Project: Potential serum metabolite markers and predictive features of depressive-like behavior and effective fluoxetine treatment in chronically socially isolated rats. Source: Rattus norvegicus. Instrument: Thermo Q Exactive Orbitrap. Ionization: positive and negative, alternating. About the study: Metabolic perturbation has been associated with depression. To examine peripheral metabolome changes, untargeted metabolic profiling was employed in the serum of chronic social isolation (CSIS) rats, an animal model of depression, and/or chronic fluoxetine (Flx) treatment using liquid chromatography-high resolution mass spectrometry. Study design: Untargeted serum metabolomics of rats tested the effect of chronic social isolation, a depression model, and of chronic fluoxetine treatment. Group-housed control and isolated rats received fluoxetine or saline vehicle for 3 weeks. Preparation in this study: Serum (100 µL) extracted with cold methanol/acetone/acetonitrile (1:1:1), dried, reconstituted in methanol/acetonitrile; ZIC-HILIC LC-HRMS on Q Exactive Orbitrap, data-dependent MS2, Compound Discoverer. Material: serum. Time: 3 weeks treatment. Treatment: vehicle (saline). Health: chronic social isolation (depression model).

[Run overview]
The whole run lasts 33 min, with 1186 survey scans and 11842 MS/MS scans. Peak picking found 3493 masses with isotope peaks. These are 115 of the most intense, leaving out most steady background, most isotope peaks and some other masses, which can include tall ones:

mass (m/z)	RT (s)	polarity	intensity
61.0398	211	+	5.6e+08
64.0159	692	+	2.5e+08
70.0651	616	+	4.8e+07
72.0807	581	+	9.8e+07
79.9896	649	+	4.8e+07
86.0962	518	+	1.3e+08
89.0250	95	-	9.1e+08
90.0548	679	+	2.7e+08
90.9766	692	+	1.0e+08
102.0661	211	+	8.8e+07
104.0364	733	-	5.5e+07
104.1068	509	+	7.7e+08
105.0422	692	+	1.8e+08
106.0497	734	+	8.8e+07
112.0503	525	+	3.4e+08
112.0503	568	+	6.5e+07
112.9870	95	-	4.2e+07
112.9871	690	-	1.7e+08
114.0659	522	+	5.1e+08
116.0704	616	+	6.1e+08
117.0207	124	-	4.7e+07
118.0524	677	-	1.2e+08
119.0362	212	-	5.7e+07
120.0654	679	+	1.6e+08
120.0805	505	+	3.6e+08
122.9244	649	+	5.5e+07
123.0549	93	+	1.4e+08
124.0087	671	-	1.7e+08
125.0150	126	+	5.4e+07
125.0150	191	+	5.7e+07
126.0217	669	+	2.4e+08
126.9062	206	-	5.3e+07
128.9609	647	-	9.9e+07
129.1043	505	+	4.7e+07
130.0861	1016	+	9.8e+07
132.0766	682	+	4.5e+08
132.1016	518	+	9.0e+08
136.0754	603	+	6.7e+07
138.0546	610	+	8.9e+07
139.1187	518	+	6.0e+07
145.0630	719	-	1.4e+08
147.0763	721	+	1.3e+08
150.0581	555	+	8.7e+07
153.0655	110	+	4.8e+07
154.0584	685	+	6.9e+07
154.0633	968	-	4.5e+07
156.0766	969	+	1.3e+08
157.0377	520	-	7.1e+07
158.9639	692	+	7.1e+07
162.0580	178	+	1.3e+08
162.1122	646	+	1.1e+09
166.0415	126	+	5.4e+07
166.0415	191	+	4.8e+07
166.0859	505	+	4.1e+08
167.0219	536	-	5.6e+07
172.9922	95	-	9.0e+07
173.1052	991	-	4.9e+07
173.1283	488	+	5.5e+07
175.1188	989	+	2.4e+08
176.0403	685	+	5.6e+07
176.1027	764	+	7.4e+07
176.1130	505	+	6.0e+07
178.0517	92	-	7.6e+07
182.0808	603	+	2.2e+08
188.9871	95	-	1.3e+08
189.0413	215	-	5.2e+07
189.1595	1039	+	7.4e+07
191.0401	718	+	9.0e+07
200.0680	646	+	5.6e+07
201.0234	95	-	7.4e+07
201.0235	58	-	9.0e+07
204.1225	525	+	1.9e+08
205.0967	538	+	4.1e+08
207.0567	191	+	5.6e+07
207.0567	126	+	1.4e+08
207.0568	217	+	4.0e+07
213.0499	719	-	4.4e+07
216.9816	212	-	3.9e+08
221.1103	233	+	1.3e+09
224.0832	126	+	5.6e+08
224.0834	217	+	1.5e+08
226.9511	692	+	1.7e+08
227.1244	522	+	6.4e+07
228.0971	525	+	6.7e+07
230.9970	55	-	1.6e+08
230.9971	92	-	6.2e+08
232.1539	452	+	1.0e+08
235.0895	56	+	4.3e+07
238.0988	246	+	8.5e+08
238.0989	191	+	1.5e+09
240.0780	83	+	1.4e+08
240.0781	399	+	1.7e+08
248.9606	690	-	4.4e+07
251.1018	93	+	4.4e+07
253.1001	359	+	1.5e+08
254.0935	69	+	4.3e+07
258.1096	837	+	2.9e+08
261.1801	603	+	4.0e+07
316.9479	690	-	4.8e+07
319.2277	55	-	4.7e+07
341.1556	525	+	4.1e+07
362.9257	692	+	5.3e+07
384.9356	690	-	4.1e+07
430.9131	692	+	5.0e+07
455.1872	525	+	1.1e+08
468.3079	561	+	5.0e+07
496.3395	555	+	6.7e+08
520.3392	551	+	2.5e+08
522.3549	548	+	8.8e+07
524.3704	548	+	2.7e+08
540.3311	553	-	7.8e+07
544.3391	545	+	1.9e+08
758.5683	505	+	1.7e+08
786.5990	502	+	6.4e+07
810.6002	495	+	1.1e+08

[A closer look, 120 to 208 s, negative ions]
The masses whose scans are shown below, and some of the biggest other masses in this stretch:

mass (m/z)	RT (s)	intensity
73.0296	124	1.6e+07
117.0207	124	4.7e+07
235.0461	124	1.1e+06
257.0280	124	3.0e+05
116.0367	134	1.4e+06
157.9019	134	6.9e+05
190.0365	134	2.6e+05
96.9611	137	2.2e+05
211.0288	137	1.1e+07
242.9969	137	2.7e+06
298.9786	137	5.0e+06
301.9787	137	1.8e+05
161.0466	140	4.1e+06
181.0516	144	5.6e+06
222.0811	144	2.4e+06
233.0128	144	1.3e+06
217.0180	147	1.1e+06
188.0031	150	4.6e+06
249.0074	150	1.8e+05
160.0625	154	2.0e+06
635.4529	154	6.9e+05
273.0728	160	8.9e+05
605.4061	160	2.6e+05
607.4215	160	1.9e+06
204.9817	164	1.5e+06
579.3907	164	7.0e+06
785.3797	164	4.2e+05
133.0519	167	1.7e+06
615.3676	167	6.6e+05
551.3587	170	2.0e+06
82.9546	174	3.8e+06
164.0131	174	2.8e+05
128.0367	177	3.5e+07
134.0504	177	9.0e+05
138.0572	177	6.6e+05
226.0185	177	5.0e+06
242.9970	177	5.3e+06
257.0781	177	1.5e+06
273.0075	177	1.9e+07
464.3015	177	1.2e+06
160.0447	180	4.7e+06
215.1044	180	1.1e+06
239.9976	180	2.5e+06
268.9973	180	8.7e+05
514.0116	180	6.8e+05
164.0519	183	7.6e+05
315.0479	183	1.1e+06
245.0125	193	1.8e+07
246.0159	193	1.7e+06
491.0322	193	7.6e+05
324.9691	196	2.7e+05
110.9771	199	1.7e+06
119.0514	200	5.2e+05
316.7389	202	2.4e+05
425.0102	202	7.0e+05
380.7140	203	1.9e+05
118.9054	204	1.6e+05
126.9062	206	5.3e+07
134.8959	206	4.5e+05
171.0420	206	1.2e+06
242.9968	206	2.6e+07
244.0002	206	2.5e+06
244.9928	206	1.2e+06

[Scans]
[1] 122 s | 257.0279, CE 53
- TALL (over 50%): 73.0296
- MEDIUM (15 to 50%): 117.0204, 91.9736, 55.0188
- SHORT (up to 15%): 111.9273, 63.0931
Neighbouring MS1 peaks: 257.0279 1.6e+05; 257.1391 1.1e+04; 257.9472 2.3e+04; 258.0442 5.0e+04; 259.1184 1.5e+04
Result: The ion is C8H10NaO8-. Another ion of the same compound would help confirm this. Estimated probability 0.95.
Fragment ions: 117.0204 C4H5O4-; 73.0296 C3H5O2-; 55.0188 C3H3O-

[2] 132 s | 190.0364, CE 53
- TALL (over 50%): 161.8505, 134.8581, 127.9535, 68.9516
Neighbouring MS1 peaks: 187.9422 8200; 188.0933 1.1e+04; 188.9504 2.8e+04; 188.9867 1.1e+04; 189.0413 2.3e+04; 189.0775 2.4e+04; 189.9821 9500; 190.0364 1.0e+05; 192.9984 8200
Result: Likely inorganic or metal-containing ion. Estimated probability 0.65.

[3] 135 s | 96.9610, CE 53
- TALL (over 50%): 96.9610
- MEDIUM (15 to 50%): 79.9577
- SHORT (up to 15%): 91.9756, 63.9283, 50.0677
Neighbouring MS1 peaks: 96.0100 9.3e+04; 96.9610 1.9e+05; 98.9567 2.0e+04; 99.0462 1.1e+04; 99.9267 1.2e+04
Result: Likely inorganic or metal-containing ion. Estimated probability 0.65.

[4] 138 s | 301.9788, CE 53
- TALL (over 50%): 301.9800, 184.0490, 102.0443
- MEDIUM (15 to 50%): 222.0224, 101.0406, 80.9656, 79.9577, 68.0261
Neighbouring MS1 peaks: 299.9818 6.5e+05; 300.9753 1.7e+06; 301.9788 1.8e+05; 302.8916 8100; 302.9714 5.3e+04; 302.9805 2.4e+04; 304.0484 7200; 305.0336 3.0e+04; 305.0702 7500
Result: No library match. Formula: undetermined. Mass differences fit SO3 to 222.0224.

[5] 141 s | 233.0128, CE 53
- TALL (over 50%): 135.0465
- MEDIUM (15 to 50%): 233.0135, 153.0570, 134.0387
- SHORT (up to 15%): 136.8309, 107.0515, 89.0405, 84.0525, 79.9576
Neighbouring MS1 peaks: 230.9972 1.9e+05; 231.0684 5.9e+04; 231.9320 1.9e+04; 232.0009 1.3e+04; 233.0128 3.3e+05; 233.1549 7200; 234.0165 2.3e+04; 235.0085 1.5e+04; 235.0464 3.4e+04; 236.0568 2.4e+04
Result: C8H9O6S-; most likely C8H10O6S as [M-H]-. No structure assigned. Estimated probability 0.98. Class: Organic sulfuric acids and derivatives.
Possible structures for C8H10O6S [M-H]- (probability): CC(O)c1ccc(O)c(OS(=O)(=O)O)c1 (in silico) 13%; CC(O)c1ccc(OS(=O)(=O)O)c(O)c1 (in silico) 4%; not listed 83%
Fragment ions: 233.0135 precursor; 153.0570 C8H9O3- loss of SO3; 135.0465 C8H7O2- loss of H2O4S; 134.0387 C8H6O2-•; 107.0515 C7H7O-

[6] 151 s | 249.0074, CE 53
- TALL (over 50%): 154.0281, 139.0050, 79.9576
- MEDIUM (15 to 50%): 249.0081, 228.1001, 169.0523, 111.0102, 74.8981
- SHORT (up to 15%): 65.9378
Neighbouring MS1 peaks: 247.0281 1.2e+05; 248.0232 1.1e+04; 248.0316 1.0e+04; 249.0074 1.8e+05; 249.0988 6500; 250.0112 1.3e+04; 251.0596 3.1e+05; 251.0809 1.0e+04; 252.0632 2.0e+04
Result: Tentative composition C8H9O7S-. Another ion of the same compound would help confirm this. Estimated probability 0.71.
Fragment ions: 249.0081 precursor; 154.0281 C7H6O4-•

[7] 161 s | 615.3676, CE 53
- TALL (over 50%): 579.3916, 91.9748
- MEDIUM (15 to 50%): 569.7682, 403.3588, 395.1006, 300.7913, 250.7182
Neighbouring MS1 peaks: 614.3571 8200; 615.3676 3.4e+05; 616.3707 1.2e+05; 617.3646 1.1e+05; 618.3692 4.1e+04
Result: C33H56ClO8-; most likely C33H56O8 as [M+Cl]-. No structure assigned. Another ion of the same compound would help confirm this. Estimated probability 0.83.
Fragment ions: 579.3916 C33H55O8- loss of HCl; 403.3588 C27H47O2-

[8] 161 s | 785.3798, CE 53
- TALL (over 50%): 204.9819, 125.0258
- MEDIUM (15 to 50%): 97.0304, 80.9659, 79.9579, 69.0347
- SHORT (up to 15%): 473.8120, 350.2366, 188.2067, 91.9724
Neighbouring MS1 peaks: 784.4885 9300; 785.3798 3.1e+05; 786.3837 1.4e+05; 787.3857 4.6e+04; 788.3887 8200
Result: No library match. Formula: undetermined.

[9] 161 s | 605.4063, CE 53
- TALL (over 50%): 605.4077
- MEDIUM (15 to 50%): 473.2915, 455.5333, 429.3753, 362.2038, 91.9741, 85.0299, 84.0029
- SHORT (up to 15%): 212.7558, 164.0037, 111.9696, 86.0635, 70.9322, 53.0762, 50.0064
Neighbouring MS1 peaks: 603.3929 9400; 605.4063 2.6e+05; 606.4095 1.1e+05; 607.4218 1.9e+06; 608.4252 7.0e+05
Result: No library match. Formula: undetermined. Mass differences fit C6H8O6 to 429.3753.

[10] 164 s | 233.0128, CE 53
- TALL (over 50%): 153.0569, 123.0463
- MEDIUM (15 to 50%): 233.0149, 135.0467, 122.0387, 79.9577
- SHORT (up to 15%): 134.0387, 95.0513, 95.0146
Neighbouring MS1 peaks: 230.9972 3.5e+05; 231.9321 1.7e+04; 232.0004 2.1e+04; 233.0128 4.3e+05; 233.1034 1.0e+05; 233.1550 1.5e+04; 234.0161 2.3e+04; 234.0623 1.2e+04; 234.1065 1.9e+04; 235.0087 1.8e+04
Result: C8H9O6S-; most likely C8H10O6S as [M-H]-. No structure assigned. Estimated probability 0.93. Class: Organic sulfuric acids and derivatives.
Possible structures for C8H10O6S [M-H]- (probability): Hydroxy Tyrosol 4-Sulfate, O=S(=O)(O)Oc1ccc(CCO)cc1O 12%; Hydroxytyrosol 3'-sulfate, O=S(=O)(O)Oc1cc(CCO)ccc1O 6%; O=S(=O)(O)Oc1cccc(CCO)c1O (in silico) 3%; O=S(=O)(O)Oc1c(O)cccc1CCO (in silico) 3%; not listed 76%
Fragment ions: 233.0149 precursor; 153.0569 C8H9O3- loss of SO3; 123.0463 C7H7O2-; 122.0387 C7H6O2-•; 95.0513 C6H7O-; 95.0146 C5H3O2-

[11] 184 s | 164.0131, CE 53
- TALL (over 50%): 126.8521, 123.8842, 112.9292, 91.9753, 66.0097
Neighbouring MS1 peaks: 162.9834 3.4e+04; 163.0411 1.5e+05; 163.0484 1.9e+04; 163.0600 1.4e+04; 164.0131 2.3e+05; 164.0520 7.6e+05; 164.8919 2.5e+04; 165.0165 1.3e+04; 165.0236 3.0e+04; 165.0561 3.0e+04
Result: Likely inorganic or metal-containing ion. Estimated probability 0.65. The spectrum may be mixed.

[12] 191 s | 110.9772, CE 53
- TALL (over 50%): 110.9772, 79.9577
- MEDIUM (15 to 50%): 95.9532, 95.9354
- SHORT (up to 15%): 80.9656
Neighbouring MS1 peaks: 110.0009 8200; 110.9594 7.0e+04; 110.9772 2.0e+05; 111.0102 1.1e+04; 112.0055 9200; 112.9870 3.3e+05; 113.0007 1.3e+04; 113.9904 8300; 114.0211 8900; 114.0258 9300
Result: Likely inorganic or metal-containing ion. Estimated probability 0.80.

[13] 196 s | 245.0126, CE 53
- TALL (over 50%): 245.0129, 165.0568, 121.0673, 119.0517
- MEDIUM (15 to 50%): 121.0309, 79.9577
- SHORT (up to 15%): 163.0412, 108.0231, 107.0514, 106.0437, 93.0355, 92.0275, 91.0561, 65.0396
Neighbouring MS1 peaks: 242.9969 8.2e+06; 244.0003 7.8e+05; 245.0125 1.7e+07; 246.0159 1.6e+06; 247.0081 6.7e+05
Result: Tentative composition C9H9O6S-. This scan alone may not settle the call.

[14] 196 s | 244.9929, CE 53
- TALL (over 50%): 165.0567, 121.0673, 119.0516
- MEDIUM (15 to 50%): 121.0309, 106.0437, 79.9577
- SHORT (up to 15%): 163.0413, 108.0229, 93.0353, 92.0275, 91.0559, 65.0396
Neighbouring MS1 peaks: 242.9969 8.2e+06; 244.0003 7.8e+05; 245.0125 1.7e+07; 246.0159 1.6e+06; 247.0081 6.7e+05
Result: C9H7O6S-; most likely C9H8O6S as [M-H]-. No structure assigned. The selected precursor is its M+2 isotope peak. Estimated probability 0.74. The spectrum may be mixed.

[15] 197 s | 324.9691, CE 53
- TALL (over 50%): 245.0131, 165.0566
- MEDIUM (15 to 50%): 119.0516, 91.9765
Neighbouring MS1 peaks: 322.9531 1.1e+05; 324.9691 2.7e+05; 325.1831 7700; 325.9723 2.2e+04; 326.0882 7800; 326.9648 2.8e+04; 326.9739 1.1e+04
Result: C9H9O9S2-; most likely C9H10O9S2 as [M-H]-. No structure assigned. Estimated probability 0.82.
Possible structures for C9H10O9S2 [M-H]- (probability): O=C(CCc1ccc(OS(=O)(=O)O)cc1)OS(=O)(=O)O (in silico) 5%; O=C(CCc1cccc(OS(=O)(=O)O)c1)OS(=O)(=O)O (in silico) 3%; O=C(O)CCc1ccc(OS(=O)(=O)O)c(S(=O)(=O)O)c1 (in silico) 3%; not listed 89%
Fragment ions: 245.0131 C9H9O6S- loss of SO3; 165.0566 C9H9O3-; 119.0516 C8H7O-

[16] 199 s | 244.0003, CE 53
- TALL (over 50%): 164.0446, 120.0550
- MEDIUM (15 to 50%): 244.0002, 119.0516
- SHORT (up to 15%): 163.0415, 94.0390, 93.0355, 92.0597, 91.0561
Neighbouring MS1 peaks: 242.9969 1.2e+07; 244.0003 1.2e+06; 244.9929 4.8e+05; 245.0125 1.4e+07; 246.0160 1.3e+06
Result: Tentative composition C9H7O6S-. The selected precursor is its M+1 isotope peak.

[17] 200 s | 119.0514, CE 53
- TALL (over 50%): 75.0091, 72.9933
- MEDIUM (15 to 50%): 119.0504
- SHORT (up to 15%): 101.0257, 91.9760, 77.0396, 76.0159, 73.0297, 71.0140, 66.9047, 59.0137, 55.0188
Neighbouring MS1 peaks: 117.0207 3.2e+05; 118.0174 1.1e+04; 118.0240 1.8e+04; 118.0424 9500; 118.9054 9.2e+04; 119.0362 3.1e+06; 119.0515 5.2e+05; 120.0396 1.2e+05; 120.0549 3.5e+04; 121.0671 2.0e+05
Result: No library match. Formula: undetermined. The spectrum may be mixed.

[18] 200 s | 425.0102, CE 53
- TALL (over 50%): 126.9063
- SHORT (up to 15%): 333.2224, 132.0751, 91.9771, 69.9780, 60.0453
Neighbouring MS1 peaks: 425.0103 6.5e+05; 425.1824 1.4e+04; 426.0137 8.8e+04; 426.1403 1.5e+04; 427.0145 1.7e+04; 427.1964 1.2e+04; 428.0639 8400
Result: Likely inorganic or metal-containing ion. Estimated probability 0.65.

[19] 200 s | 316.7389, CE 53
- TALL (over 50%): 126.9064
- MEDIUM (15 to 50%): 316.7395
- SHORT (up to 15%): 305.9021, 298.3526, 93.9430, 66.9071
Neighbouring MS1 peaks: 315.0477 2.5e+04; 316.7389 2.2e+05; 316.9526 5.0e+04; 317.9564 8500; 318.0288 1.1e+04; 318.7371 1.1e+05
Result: Likely inorganic or metal-containing ion. Estimated probability 0.65.

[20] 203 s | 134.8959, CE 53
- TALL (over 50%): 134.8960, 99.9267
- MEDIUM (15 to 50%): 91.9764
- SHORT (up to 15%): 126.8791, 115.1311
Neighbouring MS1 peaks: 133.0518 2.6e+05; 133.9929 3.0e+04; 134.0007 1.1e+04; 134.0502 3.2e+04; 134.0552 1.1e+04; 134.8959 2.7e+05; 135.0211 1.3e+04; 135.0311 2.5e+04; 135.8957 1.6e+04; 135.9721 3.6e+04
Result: Likely inorganic or metal-containing ion. Estimated probability 0.65.

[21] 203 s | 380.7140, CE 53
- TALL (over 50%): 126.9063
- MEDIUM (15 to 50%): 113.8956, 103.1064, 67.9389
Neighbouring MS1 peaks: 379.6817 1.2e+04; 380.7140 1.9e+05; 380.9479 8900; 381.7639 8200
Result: Likely inorganic or metal-containing ion. Estimated probability 0.65.

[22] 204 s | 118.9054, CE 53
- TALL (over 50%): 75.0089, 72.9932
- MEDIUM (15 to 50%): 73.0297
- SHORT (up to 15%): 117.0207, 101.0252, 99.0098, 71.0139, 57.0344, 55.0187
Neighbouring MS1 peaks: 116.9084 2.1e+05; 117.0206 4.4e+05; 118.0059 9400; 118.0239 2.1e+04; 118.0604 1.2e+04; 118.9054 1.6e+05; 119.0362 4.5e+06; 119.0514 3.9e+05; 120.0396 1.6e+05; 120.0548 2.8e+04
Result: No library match. Formula: undetermined. The spectrum may be mixed.

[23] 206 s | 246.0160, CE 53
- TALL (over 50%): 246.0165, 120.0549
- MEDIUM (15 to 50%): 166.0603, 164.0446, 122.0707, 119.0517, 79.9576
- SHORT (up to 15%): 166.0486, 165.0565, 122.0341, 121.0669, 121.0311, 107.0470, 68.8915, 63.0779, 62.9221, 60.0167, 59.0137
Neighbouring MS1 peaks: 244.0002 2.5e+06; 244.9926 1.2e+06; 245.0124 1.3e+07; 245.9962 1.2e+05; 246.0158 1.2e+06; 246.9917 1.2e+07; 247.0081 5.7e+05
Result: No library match. Formula: undetermined. Mass differences fit SO3 to 166.0603.

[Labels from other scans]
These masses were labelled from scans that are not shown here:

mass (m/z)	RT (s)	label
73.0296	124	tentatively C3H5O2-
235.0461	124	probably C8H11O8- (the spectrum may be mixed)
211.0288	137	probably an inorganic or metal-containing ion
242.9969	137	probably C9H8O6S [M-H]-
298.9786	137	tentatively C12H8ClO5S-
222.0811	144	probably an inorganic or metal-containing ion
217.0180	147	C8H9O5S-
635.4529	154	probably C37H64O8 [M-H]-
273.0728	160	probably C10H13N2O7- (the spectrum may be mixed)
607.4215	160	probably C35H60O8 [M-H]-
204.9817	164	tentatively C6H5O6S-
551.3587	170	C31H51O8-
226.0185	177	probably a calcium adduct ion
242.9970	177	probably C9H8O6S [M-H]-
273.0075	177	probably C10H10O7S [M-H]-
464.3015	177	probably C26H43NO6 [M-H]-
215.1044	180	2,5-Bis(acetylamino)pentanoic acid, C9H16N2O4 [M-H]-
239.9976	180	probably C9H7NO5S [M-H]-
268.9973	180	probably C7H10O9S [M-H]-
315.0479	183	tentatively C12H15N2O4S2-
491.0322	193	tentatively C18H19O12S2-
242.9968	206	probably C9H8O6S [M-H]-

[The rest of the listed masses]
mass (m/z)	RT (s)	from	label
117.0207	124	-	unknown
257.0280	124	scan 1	probably C8H10NaO8-
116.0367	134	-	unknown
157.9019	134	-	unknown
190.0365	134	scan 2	probably an inorganic or metal-containing ion
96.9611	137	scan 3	probably an inorganic or metal-containing ion
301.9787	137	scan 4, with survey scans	probably an isotope peak of 298.9786
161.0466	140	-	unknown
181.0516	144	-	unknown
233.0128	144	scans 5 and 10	probably C8H10O6S [M-H]-
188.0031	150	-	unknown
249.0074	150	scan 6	tentatively C8H9O7S-
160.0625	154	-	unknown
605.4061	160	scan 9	unknown
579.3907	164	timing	probably [M-H]- of the molecule that gives 615.3676 (C33H56O8)
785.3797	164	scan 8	unknown
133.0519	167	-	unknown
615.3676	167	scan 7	probably C33H56O8 [M+Cl]-
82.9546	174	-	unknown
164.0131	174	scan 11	probably an inorganic or metal-containing ion
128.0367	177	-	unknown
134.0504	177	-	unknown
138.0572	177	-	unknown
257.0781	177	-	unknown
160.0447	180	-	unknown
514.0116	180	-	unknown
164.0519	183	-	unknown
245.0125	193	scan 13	tentatively C9H9O6S-
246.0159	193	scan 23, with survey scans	probably an isotope peak of 245.0125
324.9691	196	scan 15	probably C9H10O9S2 [M-H]-
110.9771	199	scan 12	probably an inorganic or metal-containing ion
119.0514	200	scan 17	unknown
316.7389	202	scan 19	probably an inorganic or metal-containing ion
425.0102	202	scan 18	probably an inorganic or metal-containing ion
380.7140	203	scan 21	probably an inorganic or metal-containing ion
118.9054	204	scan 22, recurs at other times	unknown (perhaps background, or a peak's tail)
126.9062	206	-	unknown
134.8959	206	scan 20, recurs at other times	probably an inorganic or metal-containing ion (perhaps background, or a peak's tail)
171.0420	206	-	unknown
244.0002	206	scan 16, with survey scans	probably an isotope peak of 242.9968
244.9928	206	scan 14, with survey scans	probably an isotope peak of 242.9968

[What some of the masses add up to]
- At 167 s, 2 masses probably come from one molecule, C33H56O8: 615.3676 [M+Cl]- and 579.3907 [M-H]-.